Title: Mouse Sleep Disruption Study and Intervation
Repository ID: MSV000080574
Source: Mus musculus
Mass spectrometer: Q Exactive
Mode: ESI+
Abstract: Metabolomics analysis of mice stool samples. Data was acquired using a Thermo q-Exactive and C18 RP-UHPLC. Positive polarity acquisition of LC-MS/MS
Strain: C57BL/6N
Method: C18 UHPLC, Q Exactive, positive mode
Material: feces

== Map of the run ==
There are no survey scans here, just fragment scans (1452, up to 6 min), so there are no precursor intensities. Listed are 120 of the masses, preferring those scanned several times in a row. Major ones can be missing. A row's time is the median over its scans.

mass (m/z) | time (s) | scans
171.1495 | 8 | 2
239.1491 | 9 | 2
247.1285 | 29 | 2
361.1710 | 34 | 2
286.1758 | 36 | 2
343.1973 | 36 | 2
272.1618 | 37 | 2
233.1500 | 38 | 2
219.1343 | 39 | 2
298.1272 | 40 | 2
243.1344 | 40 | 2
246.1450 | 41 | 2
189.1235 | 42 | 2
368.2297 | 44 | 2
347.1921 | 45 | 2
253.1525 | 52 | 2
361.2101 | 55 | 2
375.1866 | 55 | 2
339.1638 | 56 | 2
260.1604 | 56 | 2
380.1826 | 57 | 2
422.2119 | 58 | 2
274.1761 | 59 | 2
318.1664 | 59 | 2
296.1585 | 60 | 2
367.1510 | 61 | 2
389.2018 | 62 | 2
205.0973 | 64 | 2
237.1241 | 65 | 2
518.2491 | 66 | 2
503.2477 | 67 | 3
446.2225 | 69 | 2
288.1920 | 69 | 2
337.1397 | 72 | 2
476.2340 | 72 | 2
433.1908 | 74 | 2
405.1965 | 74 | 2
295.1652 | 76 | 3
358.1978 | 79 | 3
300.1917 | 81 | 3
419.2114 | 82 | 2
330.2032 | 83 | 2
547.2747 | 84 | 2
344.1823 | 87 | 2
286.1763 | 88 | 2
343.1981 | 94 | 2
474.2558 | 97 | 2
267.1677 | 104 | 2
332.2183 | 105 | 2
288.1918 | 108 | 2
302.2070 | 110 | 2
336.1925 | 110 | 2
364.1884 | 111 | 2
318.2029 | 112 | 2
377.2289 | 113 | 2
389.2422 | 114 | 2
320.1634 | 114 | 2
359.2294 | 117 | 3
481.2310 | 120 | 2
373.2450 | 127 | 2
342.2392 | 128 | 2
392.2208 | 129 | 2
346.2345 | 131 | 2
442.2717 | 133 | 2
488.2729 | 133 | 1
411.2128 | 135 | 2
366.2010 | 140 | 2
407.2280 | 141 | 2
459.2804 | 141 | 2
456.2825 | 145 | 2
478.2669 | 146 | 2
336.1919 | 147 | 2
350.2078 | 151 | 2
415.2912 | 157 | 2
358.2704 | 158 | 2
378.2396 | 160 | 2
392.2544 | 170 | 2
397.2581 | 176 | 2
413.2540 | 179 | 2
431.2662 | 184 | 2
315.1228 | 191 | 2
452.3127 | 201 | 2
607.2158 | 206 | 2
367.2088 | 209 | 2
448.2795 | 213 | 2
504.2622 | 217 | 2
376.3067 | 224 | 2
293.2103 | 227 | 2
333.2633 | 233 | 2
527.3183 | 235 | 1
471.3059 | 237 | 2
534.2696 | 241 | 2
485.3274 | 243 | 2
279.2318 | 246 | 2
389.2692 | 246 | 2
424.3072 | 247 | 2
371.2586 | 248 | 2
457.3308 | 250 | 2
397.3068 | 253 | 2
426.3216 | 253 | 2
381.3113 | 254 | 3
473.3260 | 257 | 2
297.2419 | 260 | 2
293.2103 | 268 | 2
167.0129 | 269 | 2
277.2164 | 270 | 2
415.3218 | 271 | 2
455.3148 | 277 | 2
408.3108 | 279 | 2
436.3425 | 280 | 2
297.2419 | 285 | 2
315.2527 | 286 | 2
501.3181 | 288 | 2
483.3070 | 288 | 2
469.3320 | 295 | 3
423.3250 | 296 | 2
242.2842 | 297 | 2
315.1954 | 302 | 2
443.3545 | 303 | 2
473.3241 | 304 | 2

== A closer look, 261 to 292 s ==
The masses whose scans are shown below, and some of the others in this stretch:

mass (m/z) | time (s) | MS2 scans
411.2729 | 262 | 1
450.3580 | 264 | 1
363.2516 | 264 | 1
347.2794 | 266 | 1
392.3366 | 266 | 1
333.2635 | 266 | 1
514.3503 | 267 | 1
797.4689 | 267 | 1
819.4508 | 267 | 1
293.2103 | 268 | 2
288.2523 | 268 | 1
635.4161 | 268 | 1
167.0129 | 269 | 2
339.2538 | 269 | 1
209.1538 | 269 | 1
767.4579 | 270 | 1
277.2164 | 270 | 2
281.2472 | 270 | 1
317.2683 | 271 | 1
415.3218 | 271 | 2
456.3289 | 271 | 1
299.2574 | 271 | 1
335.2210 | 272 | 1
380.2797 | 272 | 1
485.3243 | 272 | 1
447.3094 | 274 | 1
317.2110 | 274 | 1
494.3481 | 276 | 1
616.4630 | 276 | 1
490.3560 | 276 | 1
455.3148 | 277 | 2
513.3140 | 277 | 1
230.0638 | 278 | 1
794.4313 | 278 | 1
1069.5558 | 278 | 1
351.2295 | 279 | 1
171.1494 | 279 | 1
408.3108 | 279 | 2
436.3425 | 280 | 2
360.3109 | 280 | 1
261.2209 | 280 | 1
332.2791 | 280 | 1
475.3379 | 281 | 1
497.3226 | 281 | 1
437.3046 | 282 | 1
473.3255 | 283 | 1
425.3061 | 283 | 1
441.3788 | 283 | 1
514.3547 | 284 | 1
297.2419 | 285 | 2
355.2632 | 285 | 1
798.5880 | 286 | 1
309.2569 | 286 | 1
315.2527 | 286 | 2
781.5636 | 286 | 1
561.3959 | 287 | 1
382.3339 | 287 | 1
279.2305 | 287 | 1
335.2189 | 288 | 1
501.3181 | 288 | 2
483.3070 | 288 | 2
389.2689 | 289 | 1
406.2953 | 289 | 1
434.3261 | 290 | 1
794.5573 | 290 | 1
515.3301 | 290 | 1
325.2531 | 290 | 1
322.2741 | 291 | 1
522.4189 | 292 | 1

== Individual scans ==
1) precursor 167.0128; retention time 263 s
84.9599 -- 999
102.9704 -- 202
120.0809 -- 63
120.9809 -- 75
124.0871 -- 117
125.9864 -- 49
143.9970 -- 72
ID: Likely calcium adduct ion: CaC5H7N2O2+. (p = 0.86)

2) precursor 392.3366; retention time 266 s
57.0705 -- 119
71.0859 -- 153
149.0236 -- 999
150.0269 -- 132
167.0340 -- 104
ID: By mass alone: 71.0859 C5H11+, 57.0705 C4H9+.

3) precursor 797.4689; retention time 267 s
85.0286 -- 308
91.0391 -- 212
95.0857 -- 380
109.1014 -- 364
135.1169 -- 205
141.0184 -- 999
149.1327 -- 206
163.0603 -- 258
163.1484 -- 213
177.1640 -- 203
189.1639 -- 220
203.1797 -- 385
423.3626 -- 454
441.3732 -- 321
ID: [M+H]+ of C42H68O14; a weak lead is Soyasaponin III, CC1(C)CC(O)C2(C)CCC3(C)C(=CCC4C5(C)CCC(OC6OC(C(=O)O)C(O)C(O)C6OC6OC(CO)C(O)C(O)C6O)C(C)(CO)C5CCC43C)C2C1 or something close to it. (p = 0.52).
Fragment ions:
- 441.3732 C30H49O2+
- 423.3626 C30H47O+
- 203.1797 C15H23+
- 189.1639 C14H21+
- 177.1640 C13H21+
- 163.1484 C12H19+
- 163.0603 C6H11O5+
- 149.1327 C11H17+
- 141.0184 C6H5O4+
- 135.1169 C10H15+
- 109.1014 C8H13+
- 95.0857 C7H11+
- 91.0391 C3H7O3+
- 85.0286 C4H5O2+
Structure candidates for C42H68O14 [M+H]+, most likely first:
- Soyasaponin III, CC1(C)CC(O)C2(C)CCC3(C)C(=CCC4C5(C)CCC(OC6OC(C(=O)O)C(O)C(O)C6OC6OC(CO)C(O)C(O)C6O)C(C)(CO)C5CCC43C)C2C1 29%
- not listed 71%

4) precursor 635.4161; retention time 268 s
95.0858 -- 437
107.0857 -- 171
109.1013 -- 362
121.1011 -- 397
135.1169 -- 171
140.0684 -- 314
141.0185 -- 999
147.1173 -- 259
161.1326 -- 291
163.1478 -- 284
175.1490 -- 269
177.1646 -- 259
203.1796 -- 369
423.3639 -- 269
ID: Ion C36H59O9+, likely [M+H]+ of C36H58O9; structure open. (p = 0.88).
Fragment ions:
- 423.3639 C30H47O+
- 203.1796 C15H23+
- 177.1646 C13H21+
- 175.1490 C13H19+
- 163.1478 C12H19+
- 161.1326 C12H17+
- 147.1173 C11H15+
- 141.0185 C6H5O4+
- 135.1169 C10H15+
- 121.1011 C9H13+
- 109.1013 C8H13+
- 107.0857 C8H11+
- 95.0858 C7H11+
Structure candidates for C36H58O9 [M+H]+, most likely first:
- soyasapogenol B 3-O-beta-glucuronide, CC1(C)CC(O)C2(C)CCC3(C)C(=CCC4C5(C)CCC(OC6OC(C(=O)O)C(O)C(O)C6O)C(C)(CO)C5CCC43C)C2C1 17%
- not listed 83%

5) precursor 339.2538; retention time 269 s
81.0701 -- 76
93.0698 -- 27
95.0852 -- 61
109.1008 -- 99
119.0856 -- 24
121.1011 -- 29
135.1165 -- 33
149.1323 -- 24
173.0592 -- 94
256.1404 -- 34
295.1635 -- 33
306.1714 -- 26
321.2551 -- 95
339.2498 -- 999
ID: By mass alone: 149.1323 C11H17+, 135.1165 C10H15+, 121.1011 C9H13+, 119.0856 C9H11+, 109.1008 C8H13+, 95.0852 C7H11+, 93.0698 C7H9+, 81.0701 C6H9+.

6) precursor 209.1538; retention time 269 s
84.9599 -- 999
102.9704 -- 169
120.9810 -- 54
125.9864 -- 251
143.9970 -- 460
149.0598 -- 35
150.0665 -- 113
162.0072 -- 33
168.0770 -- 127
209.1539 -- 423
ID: Ion formula probably C13H21O2+. This ion alone may not settle the call. Some main peaks are unassigned, so the spectrum may be mixed.

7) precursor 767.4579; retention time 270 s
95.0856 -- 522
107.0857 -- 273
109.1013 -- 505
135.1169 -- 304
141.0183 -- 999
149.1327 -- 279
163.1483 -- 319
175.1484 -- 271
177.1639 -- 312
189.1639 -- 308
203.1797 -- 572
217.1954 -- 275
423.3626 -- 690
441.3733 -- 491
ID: Likely Soyasaponin IV, CC1(C)CC(O)C2(C)CCC3(C)C(=CCC4C5(C)CCC(OC6OC(C(=O)O)C(O)C(O)C6OC6OCC(O)C(O)C6O)C(C)(CO)C5CCC43C)C2C1 or a close isomer (C41H66O13, [M+H]+). (p = 0.89). Likely class: Prenol lipids.
Fragment ions:
- 441.3733 C30H49O2+
- 423.3626 C30H47O+
- 217.1954 C16H25+
- 203.1797 C15H23+
- 189.1639 C14H21+
- 177.1639 C13H21+
- 175.1484 C13H19+
- 163.1483 C12H19+
- 149.1327 C11H17+
- 141.0183 C6H5O4+
- 135.1169 C10H15+
- 109.1013 C8H13+
- 107.0857 C8H11+
- 95.0856 C7H11+
Structure candidates for C41H66O13 [M+H]+, most likely first:
- Soyasaponin IV, CC1(C)CC(O)C2(C)CCC3(C)C(=CCC4C5(C)CCC(OC6OC(C(=O)O)C(O)C(O)C6OC6OCC(O)C(O)C6O)C(C)(CO)C5CCC43C)C2C1 18%
- not listed 82%

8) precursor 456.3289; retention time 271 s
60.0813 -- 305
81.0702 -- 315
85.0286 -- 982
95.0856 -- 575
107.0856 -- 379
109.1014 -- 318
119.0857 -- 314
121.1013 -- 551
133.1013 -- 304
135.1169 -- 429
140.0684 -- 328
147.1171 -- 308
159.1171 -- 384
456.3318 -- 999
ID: Ion formula probably C25H46NO6+. A better scan would help confirm this. (p = 0.67).
Fragment ions:
- 456.3318 precursor
- 159.1171 C12H15+
- 147.1171 C11H15+
- 135.1169 C10H15+
- 133.1013 C10H13+
- 121.1013 C9H13+
- 119.0857 C9H11+
- 109.1014 C8H13+
- 107.0856 C8H11+
- 95.0856 C7H11+
- 85.0286 C4H5O2+
- 81.0702 C6H9+

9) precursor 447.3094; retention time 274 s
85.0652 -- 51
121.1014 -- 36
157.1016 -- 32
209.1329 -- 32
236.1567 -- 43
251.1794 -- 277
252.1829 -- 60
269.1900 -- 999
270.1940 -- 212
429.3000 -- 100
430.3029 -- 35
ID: The ion is C25H44NaO5+. This ion alone may not settle the call.

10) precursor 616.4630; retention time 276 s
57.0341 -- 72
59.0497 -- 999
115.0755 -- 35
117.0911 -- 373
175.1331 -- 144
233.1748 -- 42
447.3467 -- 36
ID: [M+NH4]+ of C30H62O11, probably PPG (10), CC(O)COC(C)COC(C)COC(C)COC(C)COC(C)COC(C)COC(C)COC(C)COC(C)CO. (p = 0.81). Likely class: Organooxygen compounds.
Fragment ions:
- 233.1748 C12H25O4+
- 175.1331 C9H19O3+
- 117.0911 C6H13O2+
- 59.0497 C3H7O+
- 57.0341 C3H5O+
Structure candidates for C30H62O11 [M+NH4]+, most likely first:
- PPG (10), CC(O)COC(C)COC(C)COC(C)COC(C)COC(C)COC(C)COC(C)COC(C)COC(C)CO 81%
- CC(O)COC(C)COC(C)COC(C)COC(C)COCC(C)OCC(C)OCC(C)OCC(C)OCC(C)O 6%
- not listed 13%

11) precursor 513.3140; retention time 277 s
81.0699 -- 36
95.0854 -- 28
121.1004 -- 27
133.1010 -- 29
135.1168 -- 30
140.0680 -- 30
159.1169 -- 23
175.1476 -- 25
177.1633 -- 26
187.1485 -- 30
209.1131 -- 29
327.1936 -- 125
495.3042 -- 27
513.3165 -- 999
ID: Losses from the precursor: H2O to 495.3042. By mass alone: 159.1169 C12H15+, 135.1168 C10H15+, 133.1010 C10H13+, 95.0854 C7H11+, 81.0699 C6H9+.

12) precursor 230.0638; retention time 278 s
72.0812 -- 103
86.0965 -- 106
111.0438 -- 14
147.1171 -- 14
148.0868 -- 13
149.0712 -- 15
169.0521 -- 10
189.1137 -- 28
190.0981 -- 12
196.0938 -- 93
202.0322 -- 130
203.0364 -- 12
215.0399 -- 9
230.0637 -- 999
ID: The ion is C13H12NOS+. A better scan would help confirm this.

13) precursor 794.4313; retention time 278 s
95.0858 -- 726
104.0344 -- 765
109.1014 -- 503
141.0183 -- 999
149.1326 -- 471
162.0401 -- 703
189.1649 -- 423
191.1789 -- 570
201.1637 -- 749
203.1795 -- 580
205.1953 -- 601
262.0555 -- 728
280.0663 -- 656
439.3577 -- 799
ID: Ion C41H64NO14+, likely [M+H]+ of C41H63NO14; structure open. (p = 0.85). Likely class: Prenol lipids.
Fragment ions:
- 439.3577 C30H47O2+
- 280.0663 C9H14NO9+
- 262.0555 C9H12NO8+
- 205.1953 C15H25+
- 203.1795 C15H23+
- 201.1637 C15H21+
- 191.1789 C14H23+
- 189.1649 C14H21+
- 162.0401 C5H8NO5+
- 149.1326 C11H17+
- 141.0183 C6H5O4+
- 109.1014 C8H13+
- 104.0344 C3H6NO3+
- 95.0858 C7H11+

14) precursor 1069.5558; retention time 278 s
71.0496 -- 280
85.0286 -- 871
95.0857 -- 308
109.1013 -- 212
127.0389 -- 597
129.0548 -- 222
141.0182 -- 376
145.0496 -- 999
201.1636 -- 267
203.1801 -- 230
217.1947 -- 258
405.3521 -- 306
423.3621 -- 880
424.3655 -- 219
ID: Likely Soyasaponin bg, CC1=C(O)C(=O)CC(OC2CC(C)(C)CC3C4=CCC5C6(C)CCC(OC7OC(C(=O)O)C(O)C(O)C7OC7OC(CO)C(O)C(O)C7OC7OC(C)C(O)C(O)C7O)C(C)(CO)C6CCC5(C)C4(C)CCC23C)O1 or a close isomer (C54H84O21, [M+H]+). (p = 0.89).
Fragment ions:
- 423.3621 C30H47O+
- 405.3521 C30H45+
- 217.1947 C16H25+
- 203.1801 C15H23+
- 201.1636 C15H21+
- 145.0496 C6H9O4+
- 141.0182 C6H5O4+
- 129.0548 C6H9O3+
- 127.0389 C6H7O3+
- 109.1013 C8H13+
- 95.0857 C7H11+
- 85.0286 C4H5O2+
- 71.0496 C4H7O+
Structure candidates, most likely first:
- Soyasaponin bg, CC1=C(O)C(=O)CC(OC2CC(C)(C)CC3C4=CCC5C6(C)CCC(OC7OC(C(=O)O)C(O)C(O)C7OC7OC(CO)C(O)C(O)C7OC7OC(C)C(O)C(O)C7O)C(C)(CO)C6CCC5(C)C4(C)CCC23C)O1 as [M+H]+ 21%
- Primulic acid, CC1OC(OC2C(OC3CCC4(C)C(CCC5(C)C4CC=C4C6CC(C)(C)CCC6(CO)C(O)CC45C)C3(C)C)OC(C(=O)O)C(OC3OC(COC4OC(CO)C(O)C(O)C4O)C(O)C(O)C3O)C2O)C(O)C(O)C1O as [M+H-2H2O]+ 3%
- not listed 76%

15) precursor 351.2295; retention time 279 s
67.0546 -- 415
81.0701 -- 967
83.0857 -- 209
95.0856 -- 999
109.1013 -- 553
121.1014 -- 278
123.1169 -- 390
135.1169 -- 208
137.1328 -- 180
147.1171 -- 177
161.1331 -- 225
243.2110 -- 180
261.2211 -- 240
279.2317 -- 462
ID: Ion formula probably C19H31N2O4+. May be an in-source fragment. (p = 0.52).
Fragment ions:
- 279.2317 C18H31O2+ (loss of CN2O2)
- 261.2211 C18H29O+ (loss of CH2N2O3)
- 243.2110 C18H27+ (loss of CH4N2O4)
- 161.1331 C12H17+ (loss of C7H14N2O4)
- 147.1171 C11H15+
- 137.1328 C10H17+
- 135.1169 C10H15+
- 123.1169 C9H15+
- 121.1014 C9H13+
- 109.1013 C8H13+
- 95.0856 C7H11+
- 83.0857 C6H11+
- 81.0701 C6H9+
- 67.0546 C5H7+

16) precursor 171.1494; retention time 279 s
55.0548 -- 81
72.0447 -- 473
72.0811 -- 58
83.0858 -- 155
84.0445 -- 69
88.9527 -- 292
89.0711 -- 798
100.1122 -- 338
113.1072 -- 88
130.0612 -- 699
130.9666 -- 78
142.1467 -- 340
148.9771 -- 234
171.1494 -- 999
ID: Ion C9H19N2O+, likely [M+H]+ of C9H18N2O; structure open. (p = 0.78).
Fragment ions:
- 171.1494 precursor
- 113.1072 C6H13N2+ (loss of C3H6O)
- 100.1122 C6H14N+ (loss of C3H5NO)
- 89.0711 C3H9N2O+ (loss of C6H10)
- 84.0445 C4H6NO+ (loss of C5H13N)
- 83.0858 C6H11+ (loss of C3H8N2O)
- 72.0811 C4H10N+ (loss of C5H9NO)
- 72.0447 C3H6NO+ (loss of C6H13N)
- 55.0548 C4H7+ (loss of C5H12N2O)

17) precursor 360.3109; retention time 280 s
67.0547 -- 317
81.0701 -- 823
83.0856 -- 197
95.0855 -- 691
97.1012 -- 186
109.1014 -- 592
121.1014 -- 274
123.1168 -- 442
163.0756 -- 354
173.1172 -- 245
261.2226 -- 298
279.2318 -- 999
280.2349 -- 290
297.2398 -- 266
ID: Ion C20H42NO4+, likely [M+NH4]+ of C20H38O4; structure open. (p = 0.87).
Fragment ions:
- 279.2318 C18H31O2+
- 261.2226 C18H29O+
- 173.1172 C9H17O3+ (loss of C11H25NO)
- 123.1168 C9H15+
- 121.1014 C9H13+
- 109.1014 C8H13+
- 97.1012 C7H13+
- 95.0855 C7H11+
- 83.0856 C6H11+
- 81.0701 C6H9+
- 67.0547 C5H7+

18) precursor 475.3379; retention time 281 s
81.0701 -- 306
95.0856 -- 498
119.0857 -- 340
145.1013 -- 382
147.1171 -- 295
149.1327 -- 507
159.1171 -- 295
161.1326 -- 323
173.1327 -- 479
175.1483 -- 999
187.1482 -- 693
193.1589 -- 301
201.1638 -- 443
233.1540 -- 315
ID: Ion C29H47O5+, likely [M+H]+ of C29H46O5; structure open. (p = 0.93). Likely class: Prenol lipids.
Fragment ions:
- 233.1540 C15H21O2+
- 201.1638 C15H21+
- 193.1589 C13H21O+
- 187.1482 C14H19+
- 175.1483 C13H19+
- 173.1327 C13H17+
- 161.1326 C12H17+
- 159.1171 C12H15+
- 149.1327 C11H17+
- 147.1171 C11H15+
- 145.1013 C11H13+
- 119.0857 C9H11+
- 95.0856 C7H11+
- 81.0701 C6H9+

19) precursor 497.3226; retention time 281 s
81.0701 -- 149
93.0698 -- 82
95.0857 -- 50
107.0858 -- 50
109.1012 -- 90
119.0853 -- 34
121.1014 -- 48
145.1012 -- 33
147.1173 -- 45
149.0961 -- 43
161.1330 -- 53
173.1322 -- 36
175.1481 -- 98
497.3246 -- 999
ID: Comes out with scan 18, and together they fit one molecule, C29H46O5, as [M+H]+ there and [M+Na]+ here. The ion is then C29H46NaO5+.
Fragment ions:
- 497.3246 precursor
- 175.1481 C13H19+
- 173.1322 C13H17+
- 161.1330 C12H17+
- 149.0961 C10H13O+
- 147.1173 C11H15+
- 145.1012 C11H13+
- 121.1014 C9H13+
- 119.0853 C9H11+
- 109.1012 C8H13+
- 107.0858 C8H11+
- 95.0857 C7H11+
- 93.0698 C7H9+
- 81.0701 C6H9+

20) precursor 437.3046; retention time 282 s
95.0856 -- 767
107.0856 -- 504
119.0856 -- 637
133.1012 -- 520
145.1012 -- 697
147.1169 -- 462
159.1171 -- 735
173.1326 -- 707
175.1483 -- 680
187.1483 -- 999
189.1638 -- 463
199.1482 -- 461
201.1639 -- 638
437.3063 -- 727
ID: The ion is C29H41O3+. (p = 1.00).
Fragment ions:
- 437.3063 precursor
- 201.1639 C15H21+
- 199.1482 C15H19+
- 189.1638 C14H21+
- 187.1483 C14H19+
- 175.1483 C13H19+
- 173.1326 C13H17+
- 159.1171 C12H15+
- 147.1169 C11H15+
- 145.1012 C11H13+
- 133.1012 C10H13+
- 119.0856 C9H11+
- 107.0856 C8H11+
- 95.0856 C7H11+

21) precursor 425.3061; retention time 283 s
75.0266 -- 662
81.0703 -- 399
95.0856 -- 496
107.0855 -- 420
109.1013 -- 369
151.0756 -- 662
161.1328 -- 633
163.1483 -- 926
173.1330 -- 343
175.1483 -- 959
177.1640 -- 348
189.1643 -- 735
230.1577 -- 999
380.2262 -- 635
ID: Ion C28H41O3+, likely [M+H]+ of C28H40O3; structure open. (p = 0.85).
Fragment ions:
- 189.1643 C14H21+
- 177.1640 C13H21+
- 175.1483 C13H19+
- 173.1330 C13H17+
- 163.1483 C12H19+
- 161.1328 C12H17+
- 151.0756 C9H11O2+
- 109.1013 C8H13+
- 107.0855 C8H11+
- 95.0856 C7H11+
- 81.0703 C6H9+

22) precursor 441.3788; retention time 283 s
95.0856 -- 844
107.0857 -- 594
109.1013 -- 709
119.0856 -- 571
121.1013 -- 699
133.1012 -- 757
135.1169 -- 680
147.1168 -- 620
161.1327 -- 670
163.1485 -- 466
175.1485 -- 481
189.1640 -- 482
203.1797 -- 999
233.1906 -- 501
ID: Tentative formulas, best first: C24H49N4O3+, score 0.73. If right, neutral C24H48N4O3, [M+H]+. If C24H49N4O3+: assigned product ions: 233.1906 C16H25O+, 203.1797 C15H23+, 189.1640 C14H21+, 175.1485 C13H19+, 163.1485 C12H19+, 161.1327 C12H17+, 147.1168 C11H15+, 135.1169 C10H15+, 133.1012 C10H13+, 121.1013 C9H13+, 119.0856 C9H11+, 109.1013 C8H13+, 107.0857 C8H11+, 95.0856 C7H11+.

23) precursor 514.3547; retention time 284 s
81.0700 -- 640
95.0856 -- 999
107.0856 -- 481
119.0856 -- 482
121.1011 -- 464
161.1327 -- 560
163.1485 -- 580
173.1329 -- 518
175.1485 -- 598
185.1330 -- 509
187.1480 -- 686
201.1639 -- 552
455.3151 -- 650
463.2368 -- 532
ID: Ion formula probably C28H52NO5S+. A better scan would help confirm this. (p = 0.73).
Fragment ions:
- 201.1639 C15H21+
- 187.1480 C14H19+
- 185.1330 C14H17+
- 175.1485 C13H19+
- 173.1329 C13H17+
- 163.1485 C12H19+
- 161.1327 C12H17+
- 121.1011 C9H13+
- 119.0856 C9H11+
- 107.0856 C8H11+
- 95.0856 C7H11+
- 81.0700 C6H9+

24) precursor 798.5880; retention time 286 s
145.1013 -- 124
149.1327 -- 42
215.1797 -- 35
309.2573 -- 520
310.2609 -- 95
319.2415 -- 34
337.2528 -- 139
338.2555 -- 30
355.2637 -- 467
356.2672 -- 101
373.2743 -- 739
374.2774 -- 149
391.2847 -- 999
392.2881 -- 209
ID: Likely 12-Ketolithocholic acid, CC(CCC(=O)O)C1CCC2C3CCC4CC(O)CCC4(C)C3CC(=O)C12C or a close isomer (C24H38O4, [2M+NH4]+). (p = 0.78). Likely class: Steroids and steroid derivatives. This ion alone may not settle the call.
Fragment ions:
- 391.2847 C24H39O4+
- 373.2743 C24H37O3+
- 355.2637 C24H35O2+
- 337.2528 C24H33O+
- 309.2573 C23H33+
- 149.1327 C11H17+
- 145.1013 C11H13+

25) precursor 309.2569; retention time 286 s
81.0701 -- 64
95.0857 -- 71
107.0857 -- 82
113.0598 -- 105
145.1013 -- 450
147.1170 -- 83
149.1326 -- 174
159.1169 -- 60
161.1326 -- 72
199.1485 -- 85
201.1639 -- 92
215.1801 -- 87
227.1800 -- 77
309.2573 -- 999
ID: The ion is C23H33+. May be an in-source fragment. (p = 0.96).
Fragment ions:
- 309.2573 precursor
- 227.1800 C17H23+ (loss of C6H10)
- 215.1801 C16H23+ (loss of C7H10)
- 201.1639 C15H21+ (loss of C8H12)
- 199.1485 C15H19+ (loss of C8H14)
- 161.1326 C12H17+ (loss of C11H16)
- 159.1169 C12H15+ (loss of C11H18)
- 149.1326 C11H17+ (loss of C12H16)
- 147.1170 C11H15+ (loss of C12H18)
- 145.1013 C11H13+ (loss of C12H20)
- 107.0857 C8H11+
- 95.0857 C7H11+
- 81.0701 C6H9+

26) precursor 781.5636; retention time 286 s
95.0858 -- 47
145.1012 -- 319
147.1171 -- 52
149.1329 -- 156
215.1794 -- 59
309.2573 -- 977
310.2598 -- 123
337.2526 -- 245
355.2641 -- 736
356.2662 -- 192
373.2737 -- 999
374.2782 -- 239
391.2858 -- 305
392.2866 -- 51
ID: Elutes with scan 24, and together they fit one molecule, C24H38O4, as [2M+NH4]+ there and [2M+H]+ here. So this ion is probably C48H77O8+.
Fragment ions:
- 391.2858 C24H39O4+
- 373.2737 C24H37O3+
- 355.2641 C24H35O2+
- 337.2526 C24H33O+
- 309.2573 C23H33+
- 215.1794 C16H23+
- 149.1329 C11H17+
- 147.1171 C11H15+
- 145.1012 C11H13+
- 95.0858 C7H11+

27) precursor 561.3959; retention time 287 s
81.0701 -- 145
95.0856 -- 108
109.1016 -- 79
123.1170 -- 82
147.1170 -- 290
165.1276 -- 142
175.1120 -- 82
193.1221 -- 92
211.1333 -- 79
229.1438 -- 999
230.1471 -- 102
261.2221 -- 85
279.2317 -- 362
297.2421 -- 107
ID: Ion C30H57O9+, likely [M+H]+ of C30H56O9; structure open. A better scan would help confirm this. (p = 0.76).
Fragment ions:
- 297.2421 C18H33O3+
- 279.2317 C18H31O2+
- 261.2221 C18H29O+
- 229.1438 C12H21O4+
- 211.1333 C12H19O3+
- 193.1221 C12H17O2+
- 175.1120 C12H15O+
- 165.1276 C11H17O+
- 147.1170 C11H15+
- 123.1170 C9H15+
- 109.1016 C8H13+
- 95.0856 C7H11+
- 81.0701 C6H9+

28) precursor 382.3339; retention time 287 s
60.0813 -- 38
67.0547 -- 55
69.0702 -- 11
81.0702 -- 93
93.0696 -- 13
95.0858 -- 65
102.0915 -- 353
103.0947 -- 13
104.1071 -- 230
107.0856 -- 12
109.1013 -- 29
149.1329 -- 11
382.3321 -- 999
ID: The ion is C23H44NO3+. (p = 1.00). Likely class: Fatty Acyls.
Fragment ions:
- 382.3321 precursor
- 109.1013 C8H13+
- 104.1071 C5H14NO+
- 102.0915 C5H12NO+
- 95.0858 C7H11+
- 81.0702 C6H9+
- 67.0547 C5H7+
- 60.0813 C3H10N+

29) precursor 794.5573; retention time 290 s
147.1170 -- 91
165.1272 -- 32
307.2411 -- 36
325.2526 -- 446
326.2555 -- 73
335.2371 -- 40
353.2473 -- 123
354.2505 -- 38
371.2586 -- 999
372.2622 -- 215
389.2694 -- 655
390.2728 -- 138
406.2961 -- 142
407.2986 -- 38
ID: The ion is C48H76NO8+. This ion alone may not settle the call. (p = 0.94).
Fragment ions:
- 406.2961 C24H40NO4+
- 389.2694 C24H37O4+
- 371.2586 C24H35O3+
- 353.2473 C24H33O2+
- 335.2371 C24H31O+
- 325.2526 C23H33O+
- 147.1170 C11H15+

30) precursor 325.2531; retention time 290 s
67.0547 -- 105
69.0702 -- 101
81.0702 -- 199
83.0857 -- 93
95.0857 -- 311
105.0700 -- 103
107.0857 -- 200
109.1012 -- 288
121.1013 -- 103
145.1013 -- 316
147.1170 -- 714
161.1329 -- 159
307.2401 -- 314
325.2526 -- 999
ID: The ion is C23H33O+. (p = 0.99).
Fragment ions:
- 325.2526 precursor
- 161.1329 C12H17+ (loss of C11H16O)
- 147.1170 C11H15+ (loss of C12H18O)
- 145.1013 C11H13+ (loss of C12H20O)
- 121.1013 C9H13+
- 109.1012 C8H13+
- 107.0857 C8H11+
- 105.0700 C8H9+
- 95.0857 C7H11+
- 83.0857 C6H11+
- 81.0702 C6H9+
- 69.0702 C5H9+
- 67.0547 C5H7+

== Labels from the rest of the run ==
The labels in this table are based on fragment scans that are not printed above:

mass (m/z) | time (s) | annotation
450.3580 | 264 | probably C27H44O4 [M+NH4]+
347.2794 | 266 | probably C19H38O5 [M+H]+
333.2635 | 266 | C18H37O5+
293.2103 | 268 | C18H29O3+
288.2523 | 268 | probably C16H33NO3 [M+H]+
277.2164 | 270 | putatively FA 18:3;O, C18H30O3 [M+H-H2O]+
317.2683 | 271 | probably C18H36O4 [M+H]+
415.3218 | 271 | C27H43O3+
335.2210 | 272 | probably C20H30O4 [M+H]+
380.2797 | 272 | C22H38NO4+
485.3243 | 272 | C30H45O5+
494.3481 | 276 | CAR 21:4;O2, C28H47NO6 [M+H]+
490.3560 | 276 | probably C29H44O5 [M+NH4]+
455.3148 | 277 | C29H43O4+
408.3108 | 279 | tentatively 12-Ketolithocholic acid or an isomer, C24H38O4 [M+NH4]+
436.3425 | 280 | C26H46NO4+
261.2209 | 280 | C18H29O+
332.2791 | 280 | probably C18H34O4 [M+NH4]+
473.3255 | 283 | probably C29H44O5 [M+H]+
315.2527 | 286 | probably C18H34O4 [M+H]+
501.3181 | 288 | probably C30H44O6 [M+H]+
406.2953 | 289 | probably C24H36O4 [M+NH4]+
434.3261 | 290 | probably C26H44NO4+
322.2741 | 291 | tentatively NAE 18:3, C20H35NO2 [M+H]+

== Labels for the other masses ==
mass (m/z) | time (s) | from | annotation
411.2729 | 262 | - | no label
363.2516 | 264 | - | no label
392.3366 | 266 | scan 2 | no label
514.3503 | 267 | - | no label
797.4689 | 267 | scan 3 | tentatively Soyasaponin III or an isomer, C42H68O14 [M+H]+
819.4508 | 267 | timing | probably [M+Na]+ of the molecule that gives 797.4689 (tentatively Soyasaponin III or an isomer)
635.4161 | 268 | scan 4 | probably C36H58O9 [M+H]+
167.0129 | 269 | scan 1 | probably a calcium adduct ion
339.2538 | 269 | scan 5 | no label
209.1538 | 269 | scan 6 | tentatively C13H21O2+ (the spectrum may be mixed)
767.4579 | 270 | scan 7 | likely Soyasaponin IV or an isomer, C41H66O13 [M+H]+
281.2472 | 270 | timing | probably [M+H-2H2O]+ of the molecule that gives 317.2683 (C18H36O4)
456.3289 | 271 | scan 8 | tentatively C25H46NO6+
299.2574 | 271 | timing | probably [M+H-H2O]+ of the molecule that gives 317.2683 (C18H36O4)
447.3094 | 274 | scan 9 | probably C25H44NaO5+
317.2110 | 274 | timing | probably [M+H-H2O]+ of the molecule that gives 335.2210 (C20H30O4)
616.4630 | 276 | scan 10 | likely PPG (10), C30H62O11 [M+NH4]+, usually a lab contaminant
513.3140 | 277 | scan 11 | no label
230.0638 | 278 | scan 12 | probably C13H12NOS+
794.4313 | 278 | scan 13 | probably C41H63NO14 [M+H]+
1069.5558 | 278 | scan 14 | likely Soyasaponin bg or an isomer, C54H84O21 [M+H]+
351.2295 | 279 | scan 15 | tentatively C19H31N2O4+
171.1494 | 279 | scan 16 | probably C9H18N2O [M+H]+
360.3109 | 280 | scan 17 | probably C20H38O4 [M+NH4]+
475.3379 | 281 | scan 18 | probably C29H46O5 [M+H]+
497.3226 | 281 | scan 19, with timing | probably [M+Na]+ of the molecule that gives 475.3379 (C29H46O5)
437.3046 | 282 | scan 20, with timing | probably [M+H-2H2O]+ of the molecule that gives 473.3255 (C29H44O5)
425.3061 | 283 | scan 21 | probably C28H40O3 [M+H]+
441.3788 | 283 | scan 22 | no label
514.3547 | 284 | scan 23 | tentatively C28H52NO5S+
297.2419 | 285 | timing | probably [M+H-H2O]+ of the molecule that gives 315.2527 (C18H34O4)
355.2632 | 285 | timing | probably [M+H-2H2O]+ of the molecule that gives 798.5880 (likely 12-Ketolithocholic acid or an isomer)
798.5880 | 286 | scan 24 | likely 12-Ketolithocholic acid or an isomer, C24H38O4 [2M+NH4]+
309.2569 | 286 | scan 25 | probably C23H33+
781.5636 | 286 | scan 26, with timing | probably [2M+H]+ of the molecule that gives 798.5880 (likely 12-Ketolithocholic acid or an isomer)
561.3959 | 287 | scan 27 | probably C30H56O9 [M+H]+
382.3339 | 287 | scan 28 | C23H44NO3+
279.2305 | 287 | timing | probably [M+H-2H2O]+ of the molecule that gives 315.2527 (C18H34O4)
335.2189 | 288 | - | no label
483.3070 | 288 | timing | probably [M+H-H2O]+ of the molecule that gives 501.3181 (C30H44O6)
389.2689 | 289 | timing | probably [M+H]+ of the molecule that gives 406.2953 (C24H36O4)
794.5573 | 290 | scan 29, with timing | probably [2M+NH4]+ of the molecule that gives 406.2953 (C24H36O4)
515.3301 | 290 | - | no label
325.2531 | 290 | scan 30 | C23H33O+
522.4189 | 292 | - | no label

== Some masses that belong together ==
- At 267 s, 2 masses probably come from one molecule, tentatively Soyasaponin III or an isomer (C42H68O14): 797.4689 [M+H]+ and 819.4508 [M+Na]+.
- At 271 s, 3 masses probably come from one molecule, C18H36O4: 317.2683 [M+H]+, 299.2574 [M+H-H2O]+ and 281.2472 [M+H-2H2O]+.
- At 272 s, 2 masses probably come from one molecule, C20H30O4: 335.2210 [M+H]+ and 317.2110 [M+H-H2O]+.
- At 281 s, 2 masses probably come from one molecule, C29H46O5: 475.3379 [M+H]+ and 497.3226 [M+Na]+.
- At 283 s, 2 masses probably come from one molecule, C29H44O5: 473.3255 [M+H]+ and 437.3046 [M+H-2H2O]+.
- At 286 s, 3 masses probably come from one molecule, likely 12-Ketolithocholic acid or an isomer (C24H38O4): 798.5880 [2M+NH4]+, 355.2632 [M+H-2H2O]+ and 781.5636 [2M+H]+.
- At 286 s, 3 masses probably come from one molecule, C18H34O4: 315.2527 [M+H]+, 297.2419 [M+H-H2O]+ and 279.2305 [M+H-2H2O]+.
- At 288 s, 2 masses probably come from one molecule, C30H44O6: 501.3181 [M+H]+ and 483.3070 [M+H-H2O]+.
- At 289 s, 3 masses probably come from one molecule, C24H36O4: 406.2953 [M+NH4]+, 389.2689 [M+H]+ and 794.5573 [2M+NH4]+.